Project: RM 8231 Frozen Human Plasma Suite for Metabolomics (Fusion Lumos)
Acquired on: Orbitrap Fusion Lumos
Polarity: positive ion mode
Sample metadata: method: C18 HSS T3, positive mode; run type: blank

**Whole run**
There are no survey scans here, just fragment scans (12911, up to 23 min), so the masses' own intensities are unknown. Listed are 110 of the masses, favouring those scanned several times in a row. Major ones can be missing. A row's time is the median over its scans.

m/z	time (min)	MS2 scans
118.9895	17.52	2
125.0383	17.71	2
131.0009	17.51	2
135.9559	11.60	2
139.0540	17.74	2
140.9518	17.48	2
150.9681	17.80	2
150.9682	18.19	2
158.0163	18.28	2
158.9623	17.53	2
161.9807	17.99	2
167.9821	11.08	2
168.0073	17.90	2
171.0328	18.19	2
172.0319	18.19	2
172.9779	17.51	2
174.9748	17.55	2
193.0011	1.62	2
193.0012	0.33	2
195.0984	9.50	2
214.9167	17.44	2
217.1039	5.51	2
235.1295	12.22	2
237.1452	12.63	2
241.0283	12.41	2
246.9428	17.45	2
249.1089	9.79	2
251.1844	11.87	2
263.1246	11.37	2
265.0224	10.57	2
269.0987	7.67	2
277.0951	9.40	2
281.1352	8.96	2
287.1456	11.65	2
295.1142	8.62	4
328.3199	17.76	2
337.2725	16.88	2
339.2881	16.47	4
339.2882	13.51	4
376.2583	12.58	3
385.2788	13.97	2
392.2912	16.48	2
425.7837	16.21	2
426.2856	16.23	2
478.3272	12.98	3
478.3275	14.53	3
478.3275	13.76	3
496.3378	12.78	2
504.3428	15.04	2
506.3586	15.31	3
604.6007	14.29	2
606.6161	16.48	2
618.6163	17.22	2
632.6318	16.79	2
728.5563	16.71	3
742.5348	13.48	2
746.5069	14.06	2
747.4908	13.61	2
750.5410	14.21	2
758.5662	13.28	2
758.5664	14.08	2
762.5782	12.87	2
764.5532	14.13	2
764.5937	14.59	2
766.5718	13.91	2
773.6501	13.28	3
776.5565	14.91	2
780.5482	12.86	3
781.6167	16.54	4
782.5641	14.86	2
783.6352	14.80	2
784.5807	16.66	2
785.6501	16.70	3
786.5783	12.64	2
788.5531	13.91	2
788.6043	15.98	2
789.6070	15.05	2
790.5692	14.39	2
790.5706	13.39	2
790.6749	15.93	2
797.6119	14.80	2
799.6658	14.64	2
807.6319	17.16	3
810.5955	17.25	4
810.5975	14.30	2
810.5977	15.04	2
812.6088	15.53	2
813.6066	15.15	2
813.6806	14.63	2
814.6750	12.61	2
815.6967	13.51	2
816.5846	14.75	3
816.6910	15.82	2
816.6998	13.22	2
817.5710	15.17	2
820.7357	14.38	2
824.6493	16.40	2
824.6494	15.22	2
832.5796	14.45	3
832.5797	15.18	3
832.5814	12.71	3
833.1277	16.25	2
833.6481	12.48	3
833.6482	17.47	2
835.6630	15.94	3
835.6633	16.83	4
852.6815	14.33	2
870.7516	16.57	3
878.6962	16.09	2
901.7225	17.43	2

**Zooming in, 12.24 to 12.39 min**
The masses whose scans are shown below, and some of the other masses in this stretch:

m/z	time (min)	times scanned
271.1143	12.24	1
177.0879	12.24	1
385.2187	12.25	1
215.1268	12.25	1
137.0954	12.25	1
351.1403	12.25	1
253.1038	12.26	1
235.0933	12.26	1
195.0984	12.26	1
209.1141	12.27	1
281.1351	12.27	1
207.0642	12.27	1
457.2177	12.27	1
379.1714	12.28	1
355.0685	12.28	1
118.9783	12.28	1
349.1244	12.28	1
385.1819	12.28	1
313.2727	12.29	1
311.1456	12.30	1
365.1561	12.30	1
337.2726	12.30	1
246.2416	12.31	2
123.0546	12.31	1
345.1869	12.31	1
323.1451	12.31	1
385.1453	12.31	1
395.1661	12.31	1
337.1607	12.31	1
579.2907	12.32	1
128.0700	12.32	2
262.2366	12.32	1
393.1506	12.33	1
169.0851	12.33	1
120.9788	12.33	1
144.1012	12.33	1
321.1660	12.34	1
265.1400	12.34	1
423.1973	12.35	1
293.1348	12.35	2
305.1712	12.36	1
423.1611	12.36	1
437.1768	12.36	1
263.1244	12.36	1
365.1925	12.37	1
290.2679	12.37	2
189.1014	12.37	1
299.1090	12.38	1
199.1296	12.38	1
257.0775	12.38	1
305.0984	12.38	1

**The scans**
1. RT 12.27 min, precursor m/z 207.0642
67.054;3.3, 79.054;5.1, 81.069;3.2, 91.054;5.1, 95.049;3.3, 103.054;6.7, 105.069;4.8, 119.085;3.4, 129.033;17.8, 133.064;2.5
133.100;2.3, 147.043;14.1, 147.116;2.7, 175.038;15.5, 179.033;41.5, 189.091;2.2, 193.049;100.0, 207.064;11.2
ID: Composition C11H11O4+; not identified further. (p = 1.00).
Peaks: 207.064 = C11H11O4+ (precursor); 193.049 = C10H9O4+ (CH2 lost); 179.033 = C9H7O4+ (C2H4 lost); 175.038 = C10H7O3+ (CH4O lost); 147.043 = C9H7O2+ (C2H4O2 lost); 129.033 = C9H5O+ (C2H6O3 lost); 105.069 = C8H9+; 103.054 = C8H7+; 91.054 = C7H7+; 79.054 = C6H7+

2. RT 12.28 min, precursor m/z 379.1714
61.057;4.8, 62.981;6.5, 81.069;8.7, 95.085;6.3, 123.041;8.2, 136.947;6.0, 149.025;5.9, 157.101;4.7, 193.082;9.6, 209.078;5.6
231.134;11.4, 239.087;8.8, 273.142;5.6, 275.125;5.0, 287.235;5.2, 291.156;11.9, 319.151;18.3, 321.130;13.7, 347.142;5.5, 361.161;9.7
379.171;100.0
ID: Ion formula probably C18H28NaO7+. (p = 0.88).
Peaks: 379.171 = C18H28NaO7+ (precursor); 319.151 = C18H23O5+; 275.125 = C16H19O4+; 239.087 = C10H16NaO5+; 231.134 = C13H20NaO2+; 209.078 = C9H14NaO4+; 193.082 = C9H14NaO3+; 123.041 = C5H8NaO2+; 95.085 = C7H11+; 81.069 = C6H9+

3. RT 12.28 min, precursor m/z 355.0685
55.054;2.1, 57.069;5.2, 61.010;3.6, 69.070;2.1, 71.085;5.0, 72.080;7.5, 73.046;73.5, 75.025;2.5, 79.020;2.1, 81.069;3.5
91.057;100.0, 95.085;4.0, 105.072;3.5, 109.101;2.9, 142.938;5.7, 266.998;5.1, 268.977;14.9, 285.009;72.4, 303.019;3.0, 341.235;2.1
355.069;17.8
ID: Reads as siloxane background ion. (p = 0.95)

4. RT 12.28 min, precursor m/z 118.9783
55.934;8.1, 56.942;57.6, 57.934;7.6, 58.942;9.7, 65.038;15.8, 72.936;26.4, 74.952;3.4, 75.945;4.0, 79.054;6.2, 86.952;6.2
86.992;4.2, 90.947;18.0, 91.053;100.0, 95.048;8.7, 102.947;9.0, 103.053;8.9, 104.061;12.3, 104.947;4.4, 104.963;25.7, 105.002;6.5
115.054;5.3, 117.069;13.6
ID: Reads as iron adduct ion (FeC2H7O2+). (p = 0.97)

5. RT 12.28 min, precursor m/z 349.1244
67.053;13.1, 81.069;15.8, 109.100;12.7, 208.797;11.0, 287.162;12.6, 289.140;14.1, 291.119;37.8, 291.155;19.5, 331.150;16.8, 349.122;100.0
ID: Ion formula probably C16H22NaO7+.

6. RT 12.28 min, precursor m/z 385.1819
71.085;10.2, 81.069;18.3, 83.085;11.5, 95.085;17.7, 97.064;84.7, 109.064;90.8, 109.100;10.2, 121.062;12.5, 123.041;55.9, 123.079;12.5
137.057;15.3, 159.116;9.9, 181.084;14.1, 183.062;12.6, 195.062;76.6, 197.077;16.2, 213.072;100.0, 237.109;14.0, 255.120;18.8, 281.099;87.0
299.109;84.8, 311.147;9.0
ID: Fragments with one fitting formula: 159.116 C12H15+, 123.079 C8H11O+, 109.100 C8H13+, 109.064 C7H9O+, 97.064 C6H9O+, 95.085 C7H11+, 83.085 C6H11+, 81.069 C6H9+, 71.085 C5H11+.

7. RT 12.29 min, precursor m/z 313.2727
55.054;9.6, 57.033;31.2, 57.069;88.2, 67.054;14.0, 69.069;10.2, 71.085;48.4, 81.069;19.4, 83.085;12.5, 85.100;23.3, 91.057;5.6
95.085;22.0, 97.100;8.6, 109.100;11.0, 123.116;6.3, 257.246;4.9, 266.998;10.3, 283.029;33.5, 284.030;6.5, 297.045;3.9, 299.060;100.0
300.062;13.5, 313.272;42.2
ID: Composition C19H37O3+; not identified further. (p = 1.00). Class: Glycerolipids.
Peaks: 313.272 = C19H37O3+ (precursor); 257.246 = C16H33O2+ (C3H4O lost); 123.116 = C9H15+; 109.100 = C8H13+; 97.100 = C7H13+; 95.085 = C7H11+; 85.100 = C6H13+; 83.085 = C6H11+; 81.069 = C6H9+; 71.085 = C5H11+; 69.069 = C5H9+; 67.054 = C5H7+; 57.069 = C4H9+; 57.033 = C3H5O+; 55.054 = C4H7+

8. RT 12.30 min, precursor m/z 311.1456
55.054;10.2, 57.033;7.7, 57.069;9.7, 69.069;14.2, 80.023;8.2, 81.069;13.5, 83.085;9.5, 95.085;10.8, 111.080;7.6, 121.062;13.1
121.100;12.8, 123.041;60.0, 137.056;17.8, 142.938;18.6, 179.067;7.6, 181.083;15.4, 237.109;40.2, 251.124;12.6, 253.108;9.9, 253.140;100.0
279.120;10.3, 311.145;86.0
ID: Ion formula probably C14H24NaO6+. (p = 0.82).
Peaks: 311.145 = C14H24NaO6+ (precursor); 253.140 = C12H22NaO4+ (C2H2O2 lost); 251.124 = C12H20NaO4+ (C2H4O2 lost); 237.109 = C11H18NaO4+ (C3H6O2 lost); 181.083 = C8H14NaO3+; 179.067 = C8H12NaO3+; 137.056 = C6H10NaO2+; 123.041 = C5H8NaO2+; 121.100 = C9H13+; 121.062 = C6H10NaO+; 111.080 = C7H11O+; 95.085 = C7H11+; 83.085 = C6H11+; 81.069 = C6H9+; 69.069 = C5H9+; 57.069 = C4H9+; 57.033 = C3H5O+; 55.054 = C4H7+

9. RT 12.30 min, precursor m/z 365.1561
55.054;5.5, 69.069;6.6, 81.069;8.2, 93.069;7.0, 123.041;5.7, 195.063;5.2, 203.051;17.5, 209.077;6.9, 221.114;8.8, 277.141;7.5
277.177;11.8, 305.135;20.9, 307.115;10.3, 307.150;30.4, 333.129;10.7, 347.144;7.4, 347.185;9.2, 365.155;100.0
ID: Ion formula probably C17H26NaO7+. (p = 0.64).
Peaks: 365.155 = C17H26NaO7+ (precursor); 347.144 = C17H24NaO6+ (H2O lost); 333.129 = C16H22NaO6+ (CH4O lost); 307.150 = C15H24NaO5+ (C2H2O2 lost); 305.135 = C15H22NaO5+ (C2H4O2 lost); 277.141 = C16H21O4+; 221.114 = C11H18NaO3+; 209.077 = C9H14NaO4+; 203.051 = C6H12NaO6+; 195.063 = C10H11O4+; 123.041 = C5H8NaO2+; 93.069 = C7H9+; 81.069 = C6H9+; 69.069 = C5H9+; 55.054 = C4H7+

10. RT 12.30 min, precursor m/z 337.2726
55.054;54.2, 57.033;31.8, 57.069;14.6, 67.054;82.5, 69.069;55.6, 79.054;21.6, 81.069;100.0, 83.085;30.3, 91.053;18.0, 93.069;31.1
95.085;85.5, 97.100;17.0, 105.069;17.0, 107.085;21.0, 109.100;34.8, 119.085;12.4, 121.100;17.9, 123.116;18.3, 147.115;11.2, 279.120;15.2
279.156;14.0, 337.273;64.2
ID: A weak lead: MG 18:2, C21H38O4, [M+H-H2O]+. (p = 0.69).
Peaks: 337.273 = C21H37O3+ (precursor); 147.115 = C11H15+; 123.116 = C9H15+; 121.100 = C9H13+; 119.085 = C9H11+; 109.100 = C8H13+; 107.085 = C8H11+; 105.069 = C8H9+; 97.100 = C7H13+; 95.085 = C7H11+; 93.069 = C7H9+; 91.053 = C7H7+; 83.085 = C6H11+; 81.069 = C6H9+; 79.054 = C6H7+; 69.069 = C5H9+; 67.054 = C5H7+; 57.069 = C4H9+; 57.033 = C3H5O+; 55.054 = C4H7+

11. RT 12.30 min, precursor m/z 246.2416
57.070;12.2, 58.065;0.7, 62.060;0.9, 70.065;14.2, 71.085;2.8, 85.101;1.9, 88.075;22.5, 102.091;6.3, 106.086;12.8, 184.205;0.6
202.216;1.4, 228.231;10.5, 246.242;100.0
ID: Composition C14H32NO2+; not identified further. (p = 1.00).
Peaks: 246.242 = C14H32NO2+ (precursor); 228.231 = C14H30NO+ (H2O lost); 202.216 = C12H28NO+ (C2H4O lost); 85.101 = C6H13+; 71.085 = C5H11+; 57.070 = C4H9+

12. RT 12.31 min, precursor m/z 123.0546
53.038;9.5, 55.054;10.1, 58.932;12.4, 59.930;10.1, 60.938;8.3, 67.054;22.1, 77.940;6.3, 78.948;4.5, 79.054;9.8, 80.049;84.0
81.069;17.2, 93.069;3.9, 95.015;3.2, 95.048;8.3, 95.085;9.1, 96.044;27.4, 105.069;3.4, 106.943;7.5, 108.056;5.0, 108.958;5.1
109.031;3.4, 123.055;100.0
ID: C6H6N2O, seen as [M+H]+; assigned to Nicotinamide, NC(=O)c1cccnc1. (p = 0.95). Class: Pyridines and derivatives.
Structure candidates for C6H6N2O [M+H]+, most likely first: Nicotinamide, NC(=O)c1cccnc1 (95%); not listed (5%)
Peaks: 123.055 = C6H7N2O+ (precursor); 96.044 = C5H6NO+ (HCN lost); 80.049 = C5H6N+ (HNCO lost); 67.054 = C5H7+ (CN2O lost); 55.054 = C4H7+ (C2N2O lost); 53.038 = C4H5+ (C2H2N2O lost)

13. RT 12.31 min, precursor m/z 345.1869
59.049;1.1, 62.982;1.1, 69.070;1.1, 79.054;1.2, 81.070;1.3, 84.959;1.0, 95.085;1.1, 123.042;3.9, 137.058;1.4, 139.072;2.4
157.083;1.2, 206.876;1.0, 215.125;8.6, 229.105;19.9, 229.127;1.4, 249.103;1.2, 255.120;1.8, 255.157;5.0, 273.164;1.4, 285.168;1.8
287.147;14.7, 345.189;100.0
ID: Fragments with one fitting formula: 95.085 C7H11+, 81.070 C6H9+, 69.070 C5H9+, 59.049 C3H7O+.

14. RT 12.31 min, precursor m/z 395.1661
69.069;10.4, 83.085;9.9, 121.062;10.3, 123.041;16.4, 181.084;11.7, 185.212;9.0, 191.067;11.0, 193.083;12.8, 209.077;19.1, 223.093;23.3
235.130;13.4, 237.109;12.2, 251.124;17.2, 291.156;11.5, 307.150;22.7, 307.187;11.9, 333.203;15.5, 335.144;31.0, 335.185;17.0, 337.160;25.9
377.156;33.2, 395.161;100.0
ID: Precursor loses C2H4O2 to 335.144. Fragments with one fitting formula: 83.085 C6H11+, 69.069 C5H9+.

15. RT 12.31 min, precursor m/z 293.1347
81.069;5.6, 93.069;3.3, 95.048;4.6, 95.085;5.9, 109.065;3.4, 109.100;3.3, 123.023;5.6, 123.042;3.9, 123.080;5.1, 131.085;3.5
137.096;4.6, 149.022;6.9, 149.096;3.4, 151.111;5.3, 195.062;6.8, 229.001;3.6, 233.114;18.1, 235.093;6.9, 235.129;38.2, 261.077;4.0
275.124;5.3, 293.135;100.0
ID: Likely formula C14H22O5 ([M+Na]+, ion C14H22NaO5+). (p = 0.84).
Peaks: 293.135 = C14H22NaO5+ (precursor); 275.124 = C14H20NaO4+ (H2O lost); 235.129 = C12H20NaO3+ (C2H2O2 lost); 235.093 = C11H16NaO4+ (C3H6O lost); 233.114 = C12H18NaO3+ (C2H4O2 lost); 195.062 = C8H12NaO4+ (C6H10O lost); 151.111 = C10H15O+; 149.096 = C10H13O+; 149.022 = C8H5O3+; 137.096 = C9H13O+; 131.085 = C10H11+; 123.080 = C8H11O+; 123.042 = C5H8NaO2+; 109.100 = C8H13+; 109.065 = C7H9O+; 95.085 = C7H11+; 95.048 = C6H7O+; 93.069 = C7H9+; 81.069 = C6H9+

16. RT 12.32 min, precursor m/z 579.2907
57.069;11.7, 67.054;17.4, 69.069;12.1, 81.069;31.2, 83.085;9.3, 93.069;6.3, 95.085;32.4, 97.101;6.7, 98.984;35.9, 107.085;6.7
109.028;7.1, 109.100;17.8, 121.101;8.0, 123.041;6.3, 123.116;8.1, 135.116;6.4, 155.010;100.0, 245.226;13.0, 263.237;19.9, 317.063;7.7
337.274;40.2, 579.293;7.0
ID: Ion formula probably C27H48O11P+. (p = 0.81). Class: Glycerophospholipids.
Peaks: 579.293 = C27H48O11P+ (precursor); 317.063 = C16H13O7+; 155.010 = C3H8O5P+; 135.116 = C10H15+; 123.116 = C9H15+; 121.101 = C9H13+; 109.100 = C8H13+; 109.028 = C6H5O2+; 107.085 = C8H11+; 98.984 = H4O4P+; 97.101 = C7H13+; 95.085 = C7H11+; 93.069 = C7H9+; 83.085 = C6H11+; 81.069 = C6H9+; 69.069 = C5H9+; 67.054 = C5H7+; 57.069 = C4H9+

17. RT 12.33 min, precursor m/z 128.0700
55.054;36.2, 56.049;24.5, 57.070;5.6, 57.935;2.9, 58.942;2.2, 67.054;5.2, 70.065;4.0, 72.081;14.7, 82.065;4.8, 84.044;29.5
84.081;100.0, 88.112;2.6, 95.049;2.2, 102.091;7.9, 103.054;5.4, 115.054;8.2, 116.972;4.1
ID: Composition C6H10NO2+; not identified further. (p = 0.99).
Peaks: 84.081 = C5H10N+ (CO2 lost); 84.044 = C4H6NO+ (C2H4O lost); 82.065 = C5H8N+ (CH2O2 lost); 72.081 = C4H10N+ (C2O2 lost); 67.054 = C5H7+ (CH3NO2 lost); 57.070 = C4H9+ (C2HNO2 lost); 56.049 = C3H6N+ (C3H4O2 lost); 55.054 = C4H7+ (C2H3NO2 lost)

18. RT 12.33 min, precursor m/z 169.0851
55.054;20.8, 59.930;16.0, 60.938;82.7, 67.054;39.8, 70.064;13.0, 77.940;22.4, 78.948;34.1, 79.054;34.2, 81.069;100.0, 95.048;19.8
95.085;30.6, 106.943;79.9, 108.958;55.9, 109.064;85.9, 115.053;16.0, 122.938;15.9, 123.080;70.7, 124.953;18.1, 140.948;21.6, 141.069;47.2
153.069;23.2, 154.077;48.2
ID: Precursor loses CH2O2 to 123.080, 3 H2O to 115.053, C2H4O2 to 109.064, C2H2O3 to 95.085. Fragments with one fitting formula: 123.080 C8H11O+, 109.064 C7H9O+, 95.085 C7H11+, 95.048 C6H7O+, 81.069 C6H9+, 79.054 C6H7+, 67.054 C5H7+, 55.054 C4H7+.

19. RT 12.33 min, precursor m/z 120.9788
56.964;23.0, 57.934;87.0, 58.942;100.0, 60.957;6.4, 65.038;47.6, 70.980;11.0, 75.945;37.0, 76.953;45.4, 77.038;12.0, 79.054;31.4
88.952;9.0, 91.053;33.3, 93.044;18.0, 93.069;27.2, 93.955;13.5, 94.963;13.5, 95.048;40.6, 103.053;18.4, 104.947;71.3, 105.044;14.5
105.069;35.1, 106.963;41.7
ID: Reads as inorganic or metal-containing ion. (p = 0.80)

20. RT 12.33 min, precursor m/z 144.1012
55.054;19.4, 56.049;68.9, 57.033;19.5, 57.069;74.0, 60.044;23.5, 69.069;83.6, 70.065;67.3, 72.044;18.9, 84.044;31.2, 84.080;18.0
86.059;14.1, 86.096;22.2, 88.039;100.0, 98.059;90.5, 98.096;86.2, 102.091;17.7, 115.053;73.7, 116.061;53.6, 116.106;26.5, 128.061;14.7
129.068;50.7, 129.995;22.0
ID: Composition C7H14NO2+; not identified further. (p = 0.99).
Peaks: 116.106 = C6H14NO+ (CO lost); 102.091 = C5H12NO+ (C2H2O lost); 98.096 = C6H12N+ (CH2O2 lost); 98.059 = C5H8NO+ (C2H6O lost); 88.039 = C3H6NO2+ (C4H8 lost); 86.096 = C5H12N+ (C2H2O2 lost); 86.059 = C4H8NO+ (C3H6O lost); 84.080 = C5H10N+ (C2H4O2 lost); 84.044 = C4H6NO+ (C3H8O lost); 72.044 = C3H6NO+ (C4H8O lost); 70.065 = C4H8N+ (C3H6O2 lost); 69.069 = C5H9+ (C2H5NO2 lost); 60.044 = C2H6NO+ (C5H8O lost); 57.069 = C4H9+ (C3H5NO2 lost); 57.033 = C3H5O+ (C4H9NO lost); 56.049 = C3H6N+ (C4H8O2 lost); 55.054 = C4H7+ (C3H7NO2 lost)

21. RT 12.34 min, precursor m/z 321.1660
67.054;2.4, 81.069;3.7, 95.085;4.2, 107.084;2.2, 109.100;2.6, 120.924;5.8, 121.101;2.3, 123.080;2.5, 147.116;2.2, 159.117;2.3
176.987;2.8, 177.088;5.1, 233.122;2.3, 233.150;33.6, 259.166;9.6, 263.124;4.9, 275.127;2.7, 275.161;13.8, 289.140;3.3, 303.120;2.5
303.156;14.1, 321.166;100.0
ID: Likely formula C16H26O5 ([M+Na]+, ion C16H26NaO5+). (p = 0.97).
Peaks: 321.166 = C16H26NaO5+ (precursor); 275.161 = C15H24NaO3+ (CH2O2 lost); 263.124 = C13H20NaO4+ (C3H6O lost); 259.166 = C15H24NaO2+ (CH2O3 lost); 233.150 = C13H22NaO2+ (C3H4O3 lost); 159.117 = C12H15+; 147.116 = C11H15+; 123.080 = C8H11O+; 121.101 = C9H13+; 109.100 = C8H13+; 107.084 = C8H11+; 95.085 = C7H11+; 81.069 = C6H9+; 67.054 = C5H7+

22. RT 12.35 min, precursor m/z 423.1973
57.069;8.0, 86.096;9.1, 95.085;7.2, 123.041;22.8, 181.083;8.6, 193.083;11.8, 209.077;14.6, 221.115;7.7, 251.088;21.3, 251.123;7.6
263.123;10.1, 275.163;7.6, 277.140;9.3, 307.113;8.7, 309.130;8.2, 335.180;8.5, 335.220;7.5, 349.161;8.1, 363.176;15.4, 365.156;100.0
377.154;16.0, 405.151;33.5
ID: Ion formula probably C20H32NaO8+.

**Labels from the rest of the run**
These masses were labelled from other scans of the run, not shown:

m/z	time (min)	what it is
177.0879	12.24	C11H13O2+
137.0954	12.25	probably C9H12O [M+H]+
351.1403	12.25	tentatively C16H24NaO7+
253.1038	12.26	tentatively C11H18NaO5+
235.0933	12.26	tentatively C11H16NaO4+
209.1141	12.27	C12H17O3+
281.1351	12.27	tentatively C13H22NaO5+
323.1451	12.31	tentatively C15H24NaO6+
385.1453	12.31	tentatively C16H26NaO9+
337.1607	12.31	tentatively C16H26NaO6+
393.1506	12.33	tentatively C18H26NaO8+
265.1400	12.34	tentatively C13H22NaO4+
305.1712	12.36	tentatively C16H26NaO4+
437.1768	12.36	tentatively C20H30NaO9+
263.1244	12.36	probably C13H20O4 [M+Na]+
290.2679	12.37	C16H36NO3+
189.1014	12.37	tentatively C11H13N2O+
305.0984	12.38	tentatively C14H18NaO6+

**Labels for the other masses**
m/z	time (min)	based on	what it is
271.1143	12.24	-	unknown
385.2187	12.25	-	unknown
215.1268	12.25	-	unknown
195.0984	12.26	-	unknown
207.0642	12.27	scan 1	C11H11O4+
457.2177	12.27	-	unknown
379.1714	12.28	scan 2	tentatively C18H28NaO7+
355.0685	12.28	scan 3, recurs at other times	probably a siloxane background ion (perhaps background, or a peak's tail)
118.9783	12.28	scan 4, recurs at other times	probably an iron adduct ion (perhaps background, or a peak's tail)
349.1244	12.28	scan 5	tentatively C16H22NaO7+
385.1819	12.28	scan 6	unknown
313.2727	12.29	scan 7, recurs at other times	C19H37O3+ (perhaps background, or a peak's tail)
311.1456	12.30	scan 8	tentatively C14H24NaO6+
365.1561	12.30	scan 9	tentatively C17H26NaO7+
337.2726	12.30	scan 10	tentatively MG 18:2, C21H38O4 [M+H-H2O]+
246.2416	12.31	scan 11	C14H32NO2+
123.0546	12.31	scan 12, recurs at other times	Nicotinamide, C6H6N2O [M+H]+ (perhaps background, or a peak's tail)
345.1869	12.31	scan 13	unknown
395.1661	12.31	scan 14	unknown
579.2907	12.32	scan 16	tentatively C27H48O11P+
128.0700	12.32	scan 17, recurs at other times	C6H10NO2+ (perhaps background, or a peak's tail)
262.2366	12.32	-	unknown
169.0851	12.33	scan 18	unknown
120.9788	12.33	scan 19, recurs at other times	probably an inorganic or metal-containing ion (perhaps background, or a peak's tail)
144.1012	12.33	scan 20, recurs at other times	C7H14NO2+ (perhaps background, or a peak's tail)
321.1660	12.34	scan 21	probably C16H26O5 [M+Na]+
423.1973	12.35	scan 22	tentatively C20H32NaO8+
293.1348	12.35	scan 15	probably C14H22O5 [M+Na]+
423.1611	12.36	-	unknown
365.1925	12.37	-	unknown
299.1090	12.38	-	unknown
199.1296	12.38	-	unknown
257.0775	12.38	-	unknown